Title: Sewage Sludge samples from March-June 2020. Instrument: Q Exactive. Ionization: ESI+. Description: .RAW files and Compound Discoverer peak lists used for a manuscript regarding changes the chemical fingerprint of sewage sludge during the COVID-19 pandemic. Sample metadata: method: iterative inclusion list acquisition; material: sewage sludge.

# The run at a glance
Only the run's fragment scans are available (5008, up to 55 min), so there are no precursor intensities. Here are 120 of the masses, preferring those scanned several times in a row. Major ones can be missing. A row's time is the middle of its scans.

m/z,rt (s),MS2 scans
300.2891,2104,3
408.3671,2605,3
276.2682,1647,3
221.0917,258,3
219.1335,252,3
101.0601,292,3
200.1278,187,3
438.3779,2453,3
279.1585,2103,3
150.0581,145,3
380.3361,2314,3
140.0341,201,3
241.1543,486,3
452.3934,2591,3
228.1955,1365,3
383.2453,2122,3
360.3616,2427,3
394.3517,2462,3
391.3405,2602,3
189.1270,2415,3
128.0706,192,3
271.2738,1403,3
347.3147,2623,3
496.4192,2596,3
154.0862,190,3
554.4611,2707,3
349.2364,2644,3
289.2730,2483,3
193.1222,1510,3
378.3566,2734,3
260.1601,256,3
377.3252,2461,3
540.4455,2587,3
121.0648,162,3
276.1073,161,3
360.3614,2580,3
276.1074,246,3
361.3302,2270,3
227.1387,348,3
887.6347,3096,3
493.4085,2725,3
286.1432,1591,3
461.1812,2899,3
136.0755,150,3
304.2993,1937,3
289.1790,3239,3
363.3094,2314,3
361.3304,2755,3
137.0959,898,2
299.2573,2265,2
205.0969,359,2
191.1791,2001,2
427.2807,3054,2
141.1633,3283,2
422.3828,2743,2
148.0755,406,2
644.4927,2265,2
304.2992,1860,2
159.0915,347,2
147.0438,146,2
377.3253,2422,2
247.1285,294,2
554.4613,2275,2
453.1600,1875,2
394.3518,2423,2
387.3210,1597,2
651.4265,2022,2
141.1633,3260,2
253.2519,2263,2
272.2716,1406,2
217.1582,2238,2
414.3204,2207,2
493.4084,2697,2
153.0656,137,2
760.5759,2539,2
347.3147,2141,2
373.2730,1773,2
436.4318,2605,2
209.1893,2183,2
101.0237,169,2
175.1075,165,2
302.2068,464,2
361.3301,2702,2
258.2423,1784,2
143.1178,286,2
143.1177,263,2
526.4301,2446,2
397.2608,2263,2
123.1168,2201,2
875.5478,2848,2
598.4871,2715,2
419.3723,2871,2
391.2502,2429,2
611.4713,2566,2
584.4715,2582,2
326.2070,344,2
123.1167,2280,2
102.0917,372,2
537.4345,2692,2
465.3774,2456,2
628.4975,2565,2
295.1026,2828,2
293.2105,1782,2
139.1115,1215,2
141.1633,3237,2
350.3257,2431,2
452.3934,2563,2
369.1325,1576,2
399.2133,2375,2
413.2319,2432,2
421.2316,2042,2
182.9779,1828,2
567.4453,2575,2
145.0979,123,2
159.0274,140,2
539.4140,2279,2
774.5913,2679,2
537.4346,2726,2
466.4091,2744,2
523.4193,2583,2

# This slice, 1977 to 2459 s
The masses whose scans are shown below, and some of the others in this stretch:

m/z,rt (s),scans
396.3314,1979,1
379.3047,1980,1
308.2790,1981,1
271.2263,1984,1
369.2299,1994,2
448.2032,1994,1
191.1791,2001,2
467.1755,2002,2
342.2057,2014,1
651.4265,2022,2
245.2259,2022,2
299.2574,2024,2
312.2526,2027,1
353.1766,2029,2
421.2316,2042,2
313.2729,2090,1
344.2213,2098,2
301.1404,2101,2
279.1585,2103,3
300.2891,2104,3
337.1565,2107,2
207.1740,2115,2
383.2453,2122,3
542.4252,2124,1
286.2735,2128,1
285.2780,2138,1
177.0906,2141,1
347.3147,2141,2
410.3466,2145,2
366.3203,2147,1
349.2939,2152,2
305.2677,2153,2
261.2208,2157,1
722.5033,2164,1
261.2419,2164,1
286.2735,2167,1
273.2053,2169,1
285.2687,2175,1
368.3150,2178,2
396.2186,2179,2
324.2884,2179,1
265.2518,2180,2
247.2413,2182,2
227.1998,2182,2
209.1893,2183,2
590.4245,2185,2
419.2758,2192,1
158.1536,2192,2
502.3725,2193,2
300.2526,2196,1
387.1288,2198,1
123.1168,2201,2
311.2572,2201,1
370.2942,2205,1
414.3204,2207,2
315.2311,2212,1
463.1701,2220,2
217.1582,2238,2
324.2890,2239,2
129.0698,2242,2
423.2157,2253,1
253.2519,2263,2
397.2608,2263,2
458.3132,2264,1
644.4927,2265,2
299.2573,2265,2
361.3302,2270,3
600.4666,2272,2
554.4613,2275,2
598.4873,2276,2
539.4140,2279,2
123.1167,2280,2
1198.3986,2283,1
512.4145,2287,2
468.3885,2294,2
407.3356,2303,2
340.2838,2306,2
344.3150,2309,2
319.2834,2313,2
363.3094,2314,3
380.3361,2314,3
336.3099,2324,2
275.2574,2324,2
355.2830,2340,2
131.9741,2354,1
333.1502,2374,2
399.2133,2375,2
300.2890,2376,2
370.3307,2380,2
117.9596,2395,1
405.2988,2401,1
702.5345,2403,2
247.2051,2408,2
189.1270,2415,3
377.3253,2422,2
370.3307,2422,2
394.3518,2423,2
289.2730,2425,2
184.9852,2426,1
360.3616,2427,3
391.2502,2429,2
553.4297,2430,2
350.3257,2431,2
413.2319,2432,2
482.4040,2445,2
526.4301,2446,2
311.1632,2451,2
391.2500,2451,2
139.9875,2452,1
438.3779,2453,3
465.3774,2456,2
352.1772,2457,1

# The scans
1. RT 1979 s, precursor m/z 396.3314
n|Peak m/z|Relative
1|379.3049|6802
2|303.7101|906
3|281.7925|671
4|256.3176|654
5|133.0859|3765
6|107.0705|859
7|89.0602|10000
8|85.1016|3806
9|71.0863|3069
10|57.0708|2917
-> Likely formula C20H42O6 ([M+NH4]+, ion C20H46NO6+).
Possible structures for C20H42O6 [M+NH4]+ (probability): 2-[2-[2-[2-(2-decoxyethoxy)ethoxy]ethoxy]ethoxy]ethanol, CCCCCCCCCCOCCOCCOCCOCCOCCO 0.52 | CCCCC(C)CCCCOCCOCCOCCOCCOCCO 0.06 | CCCCCCC(C)CCOCCOCCOCCOCCOCCO 0.05 | CC(C)CCCCCCCOCCOCCOCCOCCOCCO 0.04 | CCCCCC(C)CCCOCCOCCOCCOCCOCCO 0.04 | something else 0.29
Peak assignments: 133.0859 C6H13O3+ | 107.0705 C4H11O3+ | 89.0602 C4H9O2+ | 85.1016 C6H13+ | 71.0863 C5H11+ | 57.0708 C4H9+

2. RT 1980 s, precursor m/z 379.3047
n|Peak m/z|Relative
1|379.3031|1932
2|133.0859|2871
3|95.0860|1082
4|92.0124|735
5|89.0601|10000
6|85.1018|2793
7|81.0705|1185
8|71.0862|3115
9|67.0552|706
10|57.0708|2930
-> Elutes with scan 1, and together they fit one molecule, C20H42O6, as [M+NH4]+ there and [M+H]+ here. Tentatively 2-[2-[2-[2-(2-decoxyethoxy)ethoxy]ethoxy]ethoxy]ethanol, CCCCCCCCCCOCCOCCOCCOCCOCCO or a related isomer (C20H42O6, [M+H]+).
Peak assignments: 379.3031 C20H43O6+ precursor | 133.0859 C6H13O3+ | 95.0860 C7H11+ | 89.0601 C4H9O2+ | 85.1018 C6H13+ | 81.0705 C6H9+ | 71.0862 C5H11+ | 67.0552 C5H7+ | 57.0708 C4H9+

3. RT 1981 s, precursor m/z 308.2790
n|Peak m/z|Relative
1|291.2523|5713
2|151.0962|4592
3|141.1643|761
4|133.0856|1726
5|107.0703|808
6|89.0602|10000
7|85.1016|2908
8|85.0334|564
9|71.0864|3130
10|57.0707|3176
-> Likely formula C16H34O4 ([M+NH4]+, ion C16H38NO4+). Likely class: Organooxygen compounds.
Possible structures for C16H34O4 [M+NH4]+ (probability): 2-[2-(2-decoxyethoxy)ethoxy]ethanol, CCCCCCCCCCOCCOCCOCCO 0.49 | 2-[2-[2-(8-methylnonoxy)ethoxy]ethoxy]ethanol, CC(C)CCCCCCCOCCOCCOCCO 0.14 | 2-[2-[2-(3-methylnonoxy)ethoxy]ethoxy]ethanol, CCCCCCC(C)CCOCCOCCOCCO 0.06 | 2-[2-[2-(7-methylnonoxy)ethoxy]ethoxy]ethanol, CCC(C)CCCCCCOCCOCCOCCO 0.04 | something else 0.27
Peak assignments: 151.0962 C6H15O4+ | 141.1643 C10H21+ | 107.0703 C4H11O3+ | 85.1016 C6H13+ | 71.0864 C5H11+ | 57.0707 C4H9+

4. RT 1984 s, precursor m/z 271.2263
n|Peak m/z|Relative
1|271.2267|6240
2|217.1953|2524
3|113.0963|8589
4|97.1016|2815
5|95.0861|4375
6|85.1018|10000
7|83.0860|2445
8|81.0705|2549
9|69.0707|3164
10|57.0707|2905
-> Level 3: related to the [M+H-H2O]+ ion of 9,10-Dihydroxystearic acid, CCCCCCCCC(O)C(O)CCCCCCCC(=O)O, with -C2H4 (-28.0313 Da). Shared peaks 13, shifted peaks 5. That gives C16H31O3+. The formula is firmer than the structure.
Peak assignments: 271.2267 C16H31O3+ precursor | 217.1953 C16H25+ loss of 3 H2O | 113.0963 C7H13O+ | 97.1016 C7H13+ | 95.0861 C7H11+ | 85.1018 C6H13+ | 83.0860 C6H11+ | 81.0705 C6H9+ | 69.0707 C5H9+ | 57.0707 C4H9+

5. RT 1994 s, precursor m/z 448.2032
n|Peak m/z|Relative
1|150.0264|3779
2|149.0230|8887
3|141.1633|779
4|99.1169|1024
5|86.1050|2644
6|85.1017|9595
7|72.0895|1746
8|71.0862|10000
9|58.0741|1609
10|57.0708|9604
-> Low-mass fragments fit 99.1169 C7H15+, 85.1017 C6H13+. No formula scored well. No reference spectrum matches.

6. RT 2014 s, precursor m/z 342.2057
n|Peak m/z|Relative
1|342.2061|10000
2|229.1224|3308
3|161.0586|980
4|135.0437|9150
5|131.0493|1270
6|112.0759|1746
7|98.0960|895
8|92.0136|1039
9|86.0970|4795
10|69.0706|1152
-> The ion is C21H28NO3+. Likely class: Benzodioxoles.
Peak assignments: 342.2061 C21H28NO3+ precursor | 229.1224 C15H17O2+ | 135.0437 C8H7O2+ | 131.0493 C9H7O+ | 112.0759 C6H10NO+ | 98.0960 C6H12N+ | 86.0970 C5H12N+ | 69.0706 C5H9+

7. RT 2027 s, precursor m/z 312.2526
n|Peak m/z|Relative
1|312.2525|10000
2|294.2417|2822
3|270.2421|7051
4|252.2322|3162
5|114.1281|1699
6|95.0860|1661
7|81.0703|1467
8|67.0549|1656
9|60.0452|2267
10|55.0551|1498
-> The ion is C18H34NO3+.
Peak assignments: 312.2525 C18H34NO3+ precursor | 252.2322 C16H30NO+ loss of C2H4O2 | 114.1281 C7H16N+ | 95.0860 C7H11+ | 81.0703 C6H9+ | 67.0549 C5H7+ | 60.0452 C2H6NO+ | 55.0551 C4H7+

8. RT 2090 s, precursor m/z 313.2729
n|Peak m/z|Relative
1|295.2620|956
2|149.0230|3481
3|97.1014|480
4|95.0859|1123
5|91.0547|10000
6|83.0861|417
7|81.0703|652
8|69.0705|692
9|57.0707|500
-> The ion is C19H37O3+.
Peak assignments: 97.1014 C7H13+ | 95.0859 C7H11+ | 91.0547 C7H7+ | 83.0861 C6H11+ | 81.0703 C6H9+ | 69.0705 C5H9+ | 57.0707 C4H9+

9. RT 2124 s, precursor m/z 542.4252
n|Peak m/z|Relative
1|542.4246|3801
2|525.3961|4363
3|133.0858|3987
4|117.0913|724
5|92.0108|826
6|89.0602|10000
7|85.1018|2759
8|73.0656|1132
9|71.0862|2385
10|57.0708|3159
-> Likely formula C27H56O9 ([M+NH4]+, ion C27H60NO9+). Likely class: Organooxygen compounds.
Possible structures for C27H56O9 [M+NH4]+ (probability): CCCCCCCCCCCOCCOCCOCCOCCOCCOCCOCCOCCO 0.56 | something else 0.44
Peak assignments: 542.4246 C27H60NO9+ precursor | 133.0858 C6H13O3+ | 117.0913 C6H13O2+ | 89.0602 C4H9O2+ | 85.1018 C6H13+ | 73.0656 C4H9O+ | 71.0862 C5H11+ | 57.0708 C4H9+

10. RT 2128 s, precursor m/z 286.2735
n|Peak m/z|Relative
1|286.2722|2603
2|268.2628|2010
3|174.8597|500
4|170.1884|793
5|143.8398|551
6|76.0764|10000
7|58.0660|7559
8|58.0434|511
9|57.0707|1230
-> Likely formula C17H35NO2 ([M+H]+, ion C17H36NO2+). Likely class: Fatty Acyls.
Possible structures for C17H35NO2 [M+H]+ (probability): N-(2-hydroxypropyl)tetradecanamide, CCCCCCCCCCCCCC(=O)NCC(C)O 0.51 | something else 0.49
Peak assignments: 286.2722 C17H36NO2+ precursor | 76.0764 C3H10NO+ | 58.0660 C3H8N+ | 57.0707 C4H9+

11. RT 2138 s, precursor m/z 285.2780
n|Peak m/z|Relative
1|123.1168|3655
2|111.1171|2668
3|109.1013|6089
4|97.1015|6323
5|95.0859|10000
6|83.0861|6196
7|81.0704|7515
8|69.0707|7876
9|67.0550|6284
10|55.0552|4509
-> The ion is C18H37O2+. Likely class: Fatty Acyls.
Peak assignments: 123.1168 C9H15+ | 111.1171 C8H15+ | 109.1013 C8H13+ | 97.1015 C7H13+ | 95.0859 C7H11+ | 83.0861 C6H11+ | 81.0704 C6H9+ | 69.0707 C5H9+ | 67.0550 C5H7+ | 55.0552 C4H7+

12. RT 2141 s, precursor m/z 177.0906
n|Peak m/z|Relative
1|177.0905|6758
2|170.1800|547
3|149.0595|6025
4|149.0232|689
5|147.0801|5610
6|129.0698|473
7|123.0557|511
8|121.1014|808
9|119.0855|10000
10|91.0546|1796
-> The ion is C11H13O2+. Likely class: Benzodioxoles. Possibly formed in the source.
Peak assignments: 177.0905 C11H13O2+ precursor | 149.0595 C9H9O2+ loss of C2H4 | 147.0801 C10H11O+ loss of CH2O | 129.0698 C10H9+ loss of CH4O2 | 121.1014 C9H13+ loss of C2O2 | 119.0855 C9H11+ loss of C2H2O2 | 91.0546 C7H7+ loss of C4H6O2

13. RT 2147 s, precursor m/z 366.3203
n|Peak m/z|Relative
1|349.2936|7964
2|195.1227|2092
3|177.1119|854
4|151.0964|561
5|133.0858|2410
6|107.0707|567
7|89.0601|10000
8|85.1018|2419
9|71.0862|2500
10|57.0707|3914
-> Likely formula C19H40O5 ([M+NH4]+, ion C19H44NO5+). Likely class: Organooxygen compounds.
Possible structures for C19H40O5 [M+NH4]+ (probability): 2-[2-[2-(2-undecoxyethoxy)ethoxy]ethoxy]ethanol, CCCCCCCCCCCOCCOCCOCCOCCO 0.50 | 2-[2-[2-[2-(9-methyldecoxy)ethoxy]ethoxy]ethoxy]ethanol, CC(C)CCCCCCCCOCCOCCOCCOCCO 0.04 | something else 0.46
Peak assignments: 195.1227 C8H19O5+ | 151.0964 C6H15O4+ | 107.0707 C4H11O3+ | 85.1018 C6H13+ | 71.0862 C5H11+ | 57.0707 C4H9+

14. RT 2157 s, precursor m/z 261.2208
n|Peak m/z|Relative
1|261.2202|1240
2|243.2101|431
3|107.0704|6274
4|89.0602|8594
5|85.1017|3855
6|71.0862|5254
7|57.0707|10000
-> The ion is C18H29O+. This ion alone may not settle the call.
Peak assignments: 261.2202 C18H29O+ precursor | 85.1017 C6H13+ | 71.0862 C5H11+ | 57.0707 C4H9+

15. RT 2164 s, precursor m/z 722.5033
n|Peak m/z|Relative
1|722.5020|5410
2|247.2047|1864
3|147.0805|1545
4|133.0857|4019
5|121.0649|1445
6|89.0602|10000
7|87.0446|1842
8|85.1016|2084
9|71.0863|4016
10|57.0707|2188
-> Low-mass fragments fit 147.0805 C10H11O+, 121.0649 C8H9O+, 89.0602 C4H9O2+, 87.0446 C4H7O2+, 85.1016 C6H13+. No formula scored well. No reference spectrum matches.

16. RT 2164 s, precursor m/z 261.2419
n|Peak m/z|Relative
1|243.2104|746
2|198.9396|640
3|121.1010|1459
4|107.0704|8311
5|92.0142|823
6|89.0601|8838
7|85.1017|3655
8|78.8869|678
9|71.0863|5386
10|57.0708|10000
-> Likely 2-(2-undecoxyethoxy)ethanol, CCCCCCCCCCCOCCOCCO or a close isomer (C15H32O3, [M+H]+). Likely class: Organooxygen compounds.
Peak assignments: 121.1010 C9H13+ | 107.0704 C4H11O3+ | 85.1017 C6H13+ | 71.0863 C5H11+ | 57.0708 C4H9+

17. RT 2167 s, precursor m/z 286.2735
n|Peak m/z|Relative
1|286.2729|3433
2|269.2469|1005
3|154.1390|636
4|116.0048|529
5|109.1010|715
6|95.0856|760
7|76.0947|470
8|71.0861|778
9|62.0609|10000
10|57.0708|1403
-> Level 3: NAE 15:0 | C17H35NO2 | [M+H]+. Branching and the place of the chain on the backbone are not determined.
Peak assignments: 286.2729 C17H36NO2+ precursor | 109.1010 C8H13+ | 95.0856 C7H11+ | 71.0861 C5H11+ | 62.0609 C2H8NO+ | 57.0708 C4H9+

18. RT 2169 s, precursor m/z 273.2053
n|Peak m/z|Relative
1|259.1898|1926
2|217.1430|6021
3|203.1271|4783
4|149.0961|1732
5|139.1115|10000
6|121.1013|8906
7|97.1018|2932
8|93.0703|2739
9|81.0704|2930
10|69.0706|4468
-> Likely formula C15H28O4 ([M+H]+, ion C15H29O4+). Likely class: Fatty Acyls.
Possible structures for C15H28O4 [M+H]+ (probability): 10-O-butyl 1-O-methyl decanedioate, CCCCOC(=O)CCCCCCCCC(=O)OC 0.48 | something else 0.52
Peak assignments: 217.1430 C11H21O4+ loss of C4H8 | 149.0961 C10H13O+ | 139.1115 C9H15O+ | 121.1013 C9H13+ | 97.1018 C7H13+ | 93.0703 C7H9+ | 81.0704 C6H9+ | 69.0706 C5H9+

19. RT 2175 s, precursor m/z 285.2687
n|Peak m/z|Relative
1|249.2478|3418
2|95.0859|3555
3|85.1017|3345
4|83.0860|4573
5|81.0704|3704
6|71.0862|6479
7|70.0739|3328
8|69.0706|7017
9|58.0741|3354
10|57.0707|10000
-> Mass differences fit 2 H2O to 249.2478. Low-mass fragments fit 85.1017 C6H13+, 83.0860 C6H11+, 81.0704 C6H9+. No formula scored well. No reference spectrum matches.

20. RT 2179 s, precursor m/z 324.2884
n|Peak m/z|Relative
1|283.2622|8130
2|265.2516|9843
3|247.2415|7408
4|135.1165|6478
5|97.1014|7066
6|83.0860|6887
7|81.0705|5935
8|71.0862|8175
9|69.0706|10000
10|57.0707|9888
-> The ion is C20H38NO2+.
Peak assignments: 135.1165 C10H15+ | 97.1014 C7H13+ | 83.0860 C6H11+ | 81.0705 C6H9+ | 71.0862 C5H11+ | 69.0706 C5H9+ | 57.0707 C4H9+

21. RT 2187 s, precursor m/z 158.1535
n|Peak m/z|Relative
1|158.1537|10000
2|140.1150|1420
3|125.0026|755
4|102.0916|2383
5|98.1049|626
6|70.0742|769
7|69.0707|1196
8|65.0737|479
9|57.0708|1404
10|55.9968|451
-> Likely formula C9H19NO ([M+H]+, ion C9H20NO+).
Possible structures for C9H19NO [M+H]+ (probability): N,N-dibutylformamide, CCCCN(C=O)CCCC 0.43 | something else 0.57
Peak assignments: 158.1537 C9H20NO+ precursor | 102.0916 C5H12NO+ loss of C4H8 | 69.0707 C5H9+ loss of C4H11NO | 57.0708 C4H9+

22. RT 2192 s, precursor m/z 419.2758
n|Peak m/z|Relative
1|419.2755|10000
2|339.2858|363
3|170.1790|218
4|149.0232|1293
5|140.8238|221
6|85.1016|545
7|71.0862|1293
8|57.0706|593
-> Likely formula C23H40O5 ([M+Na]+, ion C23H40NaO5+). This ion alone may not settle the call.
Peak assignments: 419.2755 C23H40NaO5+ precursor | 149.0232 C8H5O3+ | 85.1016 C6H13+ | 71.0862 C5H11+ | 57.0706 C4H9+

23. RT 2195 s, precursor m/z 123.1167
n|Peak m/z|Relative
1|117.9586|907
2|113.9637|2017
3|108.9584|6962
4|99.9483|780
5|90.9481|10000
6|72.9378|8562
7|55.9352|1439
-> Best ion formula, uncertain: C9H15+. This spectrum alone may not be enough to confirm it. Much of the strong signal is not assigned to this ion.

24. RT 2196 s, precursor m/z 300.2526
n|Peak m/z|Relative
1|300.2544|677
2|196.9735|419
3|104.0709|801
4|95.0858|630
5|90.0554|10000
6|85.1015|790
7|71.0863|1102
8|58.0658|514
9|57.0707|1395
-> Likely formula C17H33NO3 ([M+H]+, ion C17H34NO3+). Likely class: Carboxylic acids and derivatives.
Peak assignments: 300.2544 C17H34NO3+ precursor | 104.0709 C4H10NO2+ | 95.0858 C7H11+ | 90.0554 C3H8NO2+ | 85.1015 C6H13+ | 71.0863 C5H11+ | 58.0658 C3H8N+ | 57.0707 C4H9+

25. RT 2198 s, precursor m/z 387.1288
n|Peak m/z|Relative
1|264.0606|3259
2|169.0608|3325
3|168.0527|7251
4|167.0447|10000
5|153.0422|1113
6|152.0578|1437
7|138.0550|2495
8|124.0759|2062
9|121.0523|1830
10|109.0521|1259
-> Likely formula C18H18N4O6 ([M+H]+, ion C18H19N4O6+).
Possible structures for C18H18N4O6 [M+H]+ (probability): COc1cc([N+](=O)[O-])ccc1N=NC(C(C)=O)C(=O)Nc1ccccc1OC 0.49 | COc1ccc(N=NC(C(C)=O)C(=O)Nc2ccccc2OC)c([N+](=O)[O-])c1 0.18 | something else 0.33
Peak assignments: 169.0608 C7H9N2O3+ | 168.0527 C7H8N2O3+• | 167.0447 C7H7N2O3+ | 153.0422 C7H7NO3+• | 152.0578 C7H8N2O2+• | 138.0550 C7H8NO2+ | 124.0759 C7H10NO+ | 121.0523 C7H7NO+•

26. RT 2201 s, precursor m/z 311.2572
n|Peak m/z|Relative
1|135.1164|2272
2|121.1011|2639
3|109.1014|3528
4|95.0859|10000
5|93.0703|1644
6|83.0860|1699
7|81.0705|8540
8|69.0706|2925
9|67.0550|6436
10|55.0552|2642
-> The ion is C19H35O3+. Likely class: Fatty Acyls.
Peak assignments: 135.1164 C10H15+ | 121.1011 C9H13+ | 109.1014 C8H13+ | 95.0859 C7H11+ | 93.0703 C7H9+ | 83.0860 C6H11+ | 81.0705 C6H9+ | 69.0706 C5H9+ | 67.0550 C5H7+ | 55.0552 C4H7+

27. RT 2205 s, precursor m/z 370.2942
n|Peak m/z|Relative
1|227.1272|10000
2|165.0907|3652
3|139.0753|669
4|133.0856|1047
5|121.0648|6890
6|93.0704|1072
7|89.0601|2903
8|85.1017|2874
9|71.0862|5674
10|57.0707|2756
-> Likely formula C21H36O4 ([M+NH4]+, ion C21H40NO4+). Likely class: Phenol ethers.
Possible structures for C21H36O4 [M+NH4]+ (probability): CCCCCCC(C)(C)c1ccc(OCCOCCOCCO)cc1 0.29 | something else 0.71
Peak assignments: 165.0907 C10H13O2+ | 139.0753 C8H11O2+ | 121.0648 C8H9O+ | 93.0704 C7H9+ | 85.1017 C6H13+ | 71.0862 C5H11+ | 57.0707 C4H9+

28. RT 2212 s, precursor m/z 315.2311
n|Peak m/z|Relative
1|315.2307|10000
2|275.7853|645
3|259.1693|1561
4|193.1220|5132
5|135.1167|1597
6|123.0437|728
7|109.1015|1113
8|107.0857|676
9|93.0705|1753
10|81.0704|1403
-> Mass differences fit C4H8 to 259.1693. Low-mass fragments fit 135.1167 C10H15+, 109.1015 C8H13+, 107.0857 C8H11+, 93.0705 C7H9+, 81.0704 C6H9+. No formula scored well. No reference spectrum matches.

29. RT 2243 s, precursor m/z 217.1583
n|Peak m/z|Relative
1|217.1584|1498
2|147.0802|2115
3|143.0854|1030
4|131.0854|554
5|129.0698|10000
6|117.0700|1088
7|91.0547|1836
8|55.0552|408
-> The ion is C15H21O+. Likely class: Cinnamaldehydes.
Peak assignments: 217.1584 C15H21O+ precursor | 147.0802 C10H11O+ loss of C5H10 | 143.0854 C11H11+ loss of C4H10O | 131.0854 C10H11+ loss of C5H10O | 129.0698 C10H9+ loss of C5H12O | 117.0700 C9H9+ | 91.0547 C7H7+ | 55.0552 C4H7+

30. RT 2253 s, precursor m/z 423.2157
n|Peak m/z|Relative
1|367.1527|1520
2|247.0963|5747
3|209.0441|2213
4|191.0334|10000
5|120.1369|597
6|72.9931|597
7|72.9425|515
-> Likely formula C26H30O5 ([M+H]+, ion C26H31O5+).
Possible structures for C26H30O5 [M+H]+ (probability): 2',4,4'-Trihydroxy-6'-methoxy-3',5'-diprenylchalcone, COc1c(CC=C(C)C)c(O)c(CC=C(C)C)c(O)c1C(=O)C=Cc1ccc(O)cc1 0.11 | something else 0.89
Peak assignments: 247.0963 C14H15O4+ | 209.0441 C10H9O5+ | 191.0334 C10H7O4+ | 72.9931 C2HO3+

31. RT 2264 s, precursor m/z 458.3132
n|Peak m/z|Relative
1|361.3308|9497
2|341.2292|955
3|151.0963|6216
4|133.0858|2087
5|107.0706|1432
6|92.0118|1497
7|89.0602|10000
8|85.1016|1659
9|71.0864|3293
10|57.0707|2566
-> Tentatively 2-[2-(2-pentadecoxyethoxy)ethoxy]ethyl hydrogen sulfate, CCCCCCCCCCCCCCCOCCOCCOCCOS(=O)(=O)O or a related isomer (C21H44O7S, [M+NH4]+). Likely class: Organic sulfuric acids and derivatives.
Peak assignments: 151.0963 C6H15O4+ | 133.0858 C6H13O3+ | 107.0706 C4H11O3+ | 89.0602 C4H9O2+ | 85.1016 C6H13+ | 71.0864 C5H11+ | 57.0707 C4H9+

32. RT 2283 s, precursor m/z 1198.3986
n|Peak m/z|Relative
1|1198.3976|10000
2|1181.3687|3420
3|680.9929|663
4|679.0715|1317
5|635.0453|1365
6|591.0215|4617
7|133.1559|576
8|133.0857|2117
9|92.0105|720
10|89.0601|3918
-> Low-mass fragments fit 89.0601 C4H9O2+. No formula scored well. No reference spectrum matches.

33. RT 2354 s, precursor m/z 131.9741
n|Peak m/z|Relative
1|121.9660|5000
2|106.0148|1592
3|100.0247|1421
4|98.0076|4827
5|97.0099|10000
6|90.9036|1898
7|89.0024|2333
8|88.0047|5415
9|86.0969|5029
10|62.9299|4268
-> No formula scored well. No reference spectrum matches.

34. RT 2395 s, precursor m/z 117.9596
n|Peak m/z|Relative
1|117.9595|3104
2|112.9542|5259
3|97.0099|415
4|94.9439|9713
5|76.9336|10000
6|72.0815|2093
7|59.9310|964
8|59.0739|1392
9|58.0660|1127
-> Likely inorganic or metal-containing ion.

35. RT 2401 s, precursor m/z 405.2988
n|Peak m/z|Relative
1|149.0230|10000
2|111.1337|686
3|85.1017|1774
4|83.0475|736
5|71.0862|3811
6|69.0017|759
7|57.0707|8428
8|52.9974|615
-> Likely formula C25H40O4 ([M+H]+, ion C25H41O4+). Likely class: Benzene and substituted derivatives.
Possible structures for C25H40O4 [M+H]+ (probability): 1-O-heptyl 2-O-(8-methylnonyl) benzene-1,2-dicarboxylate, CCCCCCCOC(=O)c1ccccc1C(=O)OCCCCCCCC(C)C 0.20 | CC(C)CCCCCCCOC(=O)c1ccccc1C(=O)OCCCCC(C)C (in silico) 0.10 | CC(C)CCCCCCOC(=O)c1ccccc1C(=O)OCCCCCC(C)C 0.05 | CCCCCCCCCCOC(=O)c1ccccc1C(=O)OC(C(C)C)C(C)C 0.04 | something else 0.61
Peak assignments: 149.0230 C8H5O3+ | 85.1017 C6H13+ | 71.0862 C5H11+ | 57.0707 C4H9+

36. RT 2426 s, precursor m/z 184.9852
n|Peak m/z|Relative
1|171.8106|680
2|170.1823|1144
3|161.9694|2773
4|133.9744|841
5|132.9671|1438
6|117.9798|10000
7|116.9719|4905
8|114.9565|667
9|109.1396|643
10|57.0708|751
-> Likely inorganic or metal-containing ion.

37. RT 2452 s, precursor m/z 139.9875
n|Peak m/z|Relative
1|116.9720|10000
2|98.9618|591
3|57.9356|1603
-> Likely inorganic or metal-containing ion.

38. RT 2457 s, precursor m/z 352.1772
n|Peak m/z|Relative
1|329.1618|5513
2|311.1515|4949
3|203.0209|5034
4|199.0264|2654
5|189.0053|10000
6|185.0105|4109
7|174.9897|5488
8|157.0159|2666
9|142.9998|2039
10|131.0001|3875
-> Likely metal adduct ion.

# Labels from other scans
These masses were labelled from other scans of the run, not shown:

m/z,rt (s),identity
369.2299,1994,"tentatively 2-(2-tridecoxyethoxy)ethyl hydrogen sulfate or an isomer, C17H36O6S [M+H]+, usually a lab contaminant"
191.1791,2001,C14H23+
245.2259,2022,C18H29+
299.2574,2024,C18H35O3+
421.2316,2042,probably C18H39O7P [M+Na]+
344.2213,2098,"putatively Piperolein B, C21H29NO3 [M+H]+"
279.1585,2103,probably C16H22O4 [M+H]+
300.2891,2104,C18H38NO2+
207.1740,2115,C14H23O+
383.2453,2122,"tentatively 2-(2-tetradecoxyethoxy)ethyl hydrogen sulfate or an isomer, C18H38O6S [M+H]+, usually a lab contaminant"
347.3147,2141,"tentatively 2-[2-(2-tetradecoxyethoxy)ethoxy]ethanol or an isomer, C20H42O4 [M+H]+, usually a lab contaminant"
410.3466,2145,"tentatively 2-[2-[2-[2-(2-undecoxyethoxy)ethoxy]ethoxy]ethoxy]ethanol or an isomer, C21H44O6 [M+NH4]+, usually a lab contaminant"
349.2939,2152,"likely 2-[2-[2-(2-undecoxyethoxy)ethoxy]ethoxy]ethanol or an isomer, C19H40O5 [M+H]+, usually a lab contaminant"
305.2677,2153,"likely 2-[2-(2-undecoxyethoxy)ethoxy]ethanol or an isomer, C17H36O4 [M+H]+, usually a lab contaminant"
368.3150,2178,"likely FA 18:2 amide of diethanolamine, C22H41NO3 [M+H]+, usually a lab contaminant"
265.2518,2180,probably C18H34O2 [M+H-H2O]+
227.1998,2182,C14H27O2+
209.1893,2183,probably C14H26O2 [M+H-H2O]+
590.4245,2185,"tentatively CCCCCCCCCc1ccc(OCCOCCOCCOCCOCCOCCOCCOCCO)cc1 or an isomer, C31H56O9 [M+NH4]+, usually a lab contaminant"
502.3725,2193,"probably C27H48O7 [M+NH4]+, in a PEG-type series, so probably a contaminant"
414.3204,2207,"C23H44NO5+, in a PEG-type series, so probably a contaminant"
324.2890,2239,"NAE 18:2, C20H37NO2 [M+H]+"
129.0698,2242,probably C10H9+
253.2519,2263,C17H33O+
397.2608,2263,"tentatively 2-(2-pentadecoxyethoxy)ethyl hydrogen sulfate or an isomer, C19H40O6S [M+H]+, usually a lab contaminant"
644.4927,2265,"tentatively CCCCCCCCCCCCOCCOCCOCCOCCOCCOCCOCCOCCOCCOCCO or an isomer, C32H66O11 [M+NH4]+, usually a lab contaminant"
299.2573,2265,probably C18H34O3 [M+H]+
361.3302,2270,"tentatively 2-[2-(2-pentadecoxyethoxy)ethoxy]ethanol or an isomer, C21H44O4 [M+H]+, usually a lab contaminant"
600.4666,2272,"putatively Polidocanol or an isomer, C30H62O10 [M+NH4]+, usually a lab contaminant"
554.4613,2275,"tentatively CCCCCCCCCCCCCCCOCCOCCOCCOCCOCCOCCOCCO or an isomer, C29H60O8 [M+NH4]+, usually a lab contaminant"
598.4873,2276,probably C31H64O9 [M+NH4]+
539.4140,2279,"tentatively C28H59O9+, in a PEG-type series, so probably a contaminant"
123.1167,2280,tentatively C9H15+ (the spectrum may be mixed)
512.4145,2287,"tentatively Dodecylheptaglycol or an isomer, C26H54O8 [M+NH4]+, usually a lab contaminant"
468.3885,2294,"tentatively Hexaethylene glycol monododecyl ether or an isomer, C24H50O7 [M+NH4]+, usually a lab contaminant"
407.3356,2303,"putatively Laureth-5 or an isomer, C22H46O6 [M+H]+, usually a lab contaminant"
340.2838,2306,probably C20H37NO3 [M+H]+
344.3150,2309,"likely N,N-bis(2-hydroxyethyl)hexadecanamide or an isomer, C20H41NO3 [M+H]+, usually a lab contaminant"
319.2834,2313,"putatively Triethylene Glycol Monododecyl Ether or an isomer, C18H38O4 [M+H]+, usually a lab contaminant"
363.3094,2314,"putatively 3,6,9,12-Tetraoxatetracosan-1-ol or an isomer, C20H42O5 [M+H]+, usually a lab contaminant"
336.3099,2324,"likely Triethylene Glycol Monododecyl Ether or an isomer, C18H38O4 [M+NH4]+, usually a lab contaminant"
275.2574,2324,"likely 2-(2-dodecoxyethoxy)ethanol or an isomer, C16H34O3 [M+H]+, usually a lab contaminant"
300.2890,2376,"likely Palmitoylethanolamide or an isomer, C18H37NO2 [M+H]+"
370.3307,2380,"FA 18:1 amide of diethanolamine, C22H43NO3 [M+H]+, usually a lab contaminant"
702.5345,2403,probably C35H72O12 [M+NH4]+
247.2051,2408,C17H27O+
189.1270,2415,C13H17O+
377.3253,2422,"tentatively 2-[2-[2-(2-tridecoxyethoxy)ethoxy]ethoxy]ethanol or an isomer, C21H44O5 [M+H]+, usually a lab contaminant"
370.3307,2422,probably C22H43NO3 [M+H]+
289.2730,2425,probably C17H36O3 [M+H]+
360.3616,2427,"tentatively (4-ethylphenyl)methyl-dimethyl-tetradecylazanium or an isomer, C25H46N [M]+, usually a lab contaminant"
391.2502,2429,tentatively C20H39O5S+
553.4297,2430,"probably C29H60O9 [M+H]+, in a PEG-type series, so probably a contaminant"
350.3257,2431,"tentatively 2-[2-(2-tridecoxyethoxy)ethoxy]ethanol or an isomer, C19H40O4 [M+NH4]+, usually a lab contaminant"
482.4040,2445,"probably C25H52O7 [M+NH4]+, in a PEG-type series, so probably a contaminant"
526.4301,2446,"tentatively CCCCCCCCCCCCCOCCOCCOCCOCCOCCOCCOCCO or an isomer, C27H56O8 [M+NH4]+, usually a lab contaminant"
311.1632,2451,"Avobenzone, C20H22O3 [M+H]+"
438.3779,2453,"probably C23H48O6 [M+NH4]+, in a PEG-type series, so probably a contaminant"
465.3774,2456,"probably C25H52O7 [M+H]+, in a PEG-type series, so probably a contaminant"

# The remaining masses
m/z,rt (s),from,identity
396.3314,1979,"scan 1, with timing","probably [M+NH4]+ of the molecule that gives 379.3047 (C20H42O6), usually a lab contaminant"
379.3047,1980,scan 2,"tentatively 2-[2-[2-[2-(2-decoxyethoxy)ethoxy]ethoxy]ethoxy]ethanol or an isomer, C20H42O6 [M+H]+, usually a lab contaminant"
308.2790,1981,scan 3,probably C16H34O4 [M+NH4]+
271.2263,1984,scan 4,C16H31O3+
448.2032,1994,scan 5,not assigned
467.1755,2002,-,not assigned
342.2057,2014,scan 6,C21H28NO3+
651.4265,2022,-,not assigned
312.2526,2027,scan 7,C18H34NO3+
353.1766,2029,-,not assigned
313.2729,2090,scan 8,C19H37O3+
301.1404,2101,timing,probably [M+Na]+ of the molecule that gives 279.1585 (C16H22O4)
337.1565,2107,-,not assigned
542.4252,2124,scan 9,probably C27H56O9 [M+NH4]+
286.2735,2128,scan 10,probably C17H35NO2 [M+H]+
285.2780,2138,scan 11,C18H37O2+
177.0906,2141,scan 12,C11H13O2+
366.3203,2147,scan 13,probably C19H40O5 [M+NH4]+
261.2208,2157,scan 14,probably C18H29O+
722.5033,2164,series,"probably a PEG-type polymer or detergent, one of a series with steps of C2H4O"
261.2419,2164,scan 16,"likely 2-(2-undecoxyethoxy)ethanol or an isomer, C15H32O3 [M+H]+, usually a lab contaminant"
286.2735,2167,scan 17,"NAE 15:0, C17H35NO2 [M+H]+"
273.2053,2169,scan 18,probably C15H28O4 [M+H]+
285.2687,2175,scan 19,not assigned
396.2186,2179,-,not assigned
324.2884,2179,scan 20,C20H38NO2+
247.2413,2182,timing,probably [M+H-2H2O]+ of the molecule that gives 265.2518 (C18H34O2)
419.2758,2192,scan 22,probably C23H40O5 [M+Na]+
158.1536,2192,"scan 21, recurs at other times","probably C9H19NO [M+H]+ (perhaps background, or a peak's tail)"
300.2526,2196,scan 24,probably C17H33NO3 [M+H]+
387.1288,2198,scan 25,probably C18H18N4O6 [M+H]+
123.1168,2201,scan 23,tentatively C9H15+ (the spectrum may be mixed)
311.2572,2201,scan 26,C19H35O3+
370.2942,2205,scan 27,"probably C21H36O4 [M+NH4]+, in a PEG-type series, so probably a contaminant"
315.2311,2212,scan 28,not assigned
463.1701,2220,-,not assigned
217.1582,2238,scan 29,C15H21O+
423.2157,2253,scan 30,probably C26H30O5 [M+H]+
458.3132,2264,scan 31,"tentatively 2-[2-(2-pentadecoxyethoxy)ethoxy]ethyl hydrogen sulfate or an isomer, C21H44O7S [M+NH4]+, usually a lab contaminant"
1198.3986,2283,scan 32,not assigned
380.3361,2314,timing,"probably [M+NH4]+ of the molecule that gives 363.3094 (putatively 3,6,9,12-Tetraoxatetracosan-1-ol or an isomer), usually a lab contaminant"
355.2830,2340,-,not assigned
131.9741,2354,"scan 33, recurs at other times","not assigned (perhaps background, or a peak's tail)"
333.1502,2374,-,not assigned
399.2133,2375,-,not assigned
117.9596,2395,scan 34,probably an inorganic or metal-containing ion
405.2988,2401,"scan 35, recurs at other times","probably C25H40O4 [M+H]+ (perhaps background, or a peak's tail)"
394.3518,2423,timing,"probably [M+NH4]+ of the molecule that gives 377.3253 (C21H44O5), usually a lab contaminant"
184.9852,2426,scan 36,probably an inorganic or metal-containing ion
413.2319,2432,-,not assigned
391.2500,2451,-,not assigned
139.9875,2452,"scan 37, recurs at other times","probably an inorganic or metal-containing ion (perhaps background, or a peak's tail)"
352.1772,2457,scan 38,probably a metal adduct ion

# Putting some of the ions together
- At 1980 s, 2 masses probably come from one molecule, tentatively 2-[2-[2-[2-(2-decoxyethoxy)ethoxy]ethoxy]ethoxy]ethanol or an isomer (C20H42O6), usually a lab contaminant: 379.3047 [M+H]+ and 396.3314 [M+NH4]+.
- At 2103 s, 2 masses probably come from one molecule, C16H22O4: 279.1585 [M+H]+ and 301.1404 [M+Na]+.
- At 2180 s, 2 masses probably come from one molecule, C18H34O2: 265.2518 [M+H-H2O]+ and 247.2413 [M+H-2H2O]+.
- At 2314 s, 2 masses probably come from one molecule, putatively 3,6,9,12-Tetraoxatetracosan-1-ol or an isomer (C20H42O5), usually a lab contaminant: 363.3094 [M+H]+ and 380.3361 [M+NH4]+.
- At 2422 s, 2 masses probably come from one molecule, tentatively 2-[2-[2-(2-tridecoxyethoxy)ethoxy]ethoxy]ethanol or an isomer (C21H44O5), usually a lab contaminant: 377.3253 [M+H]+ and 394.3518 [M+NH4]+.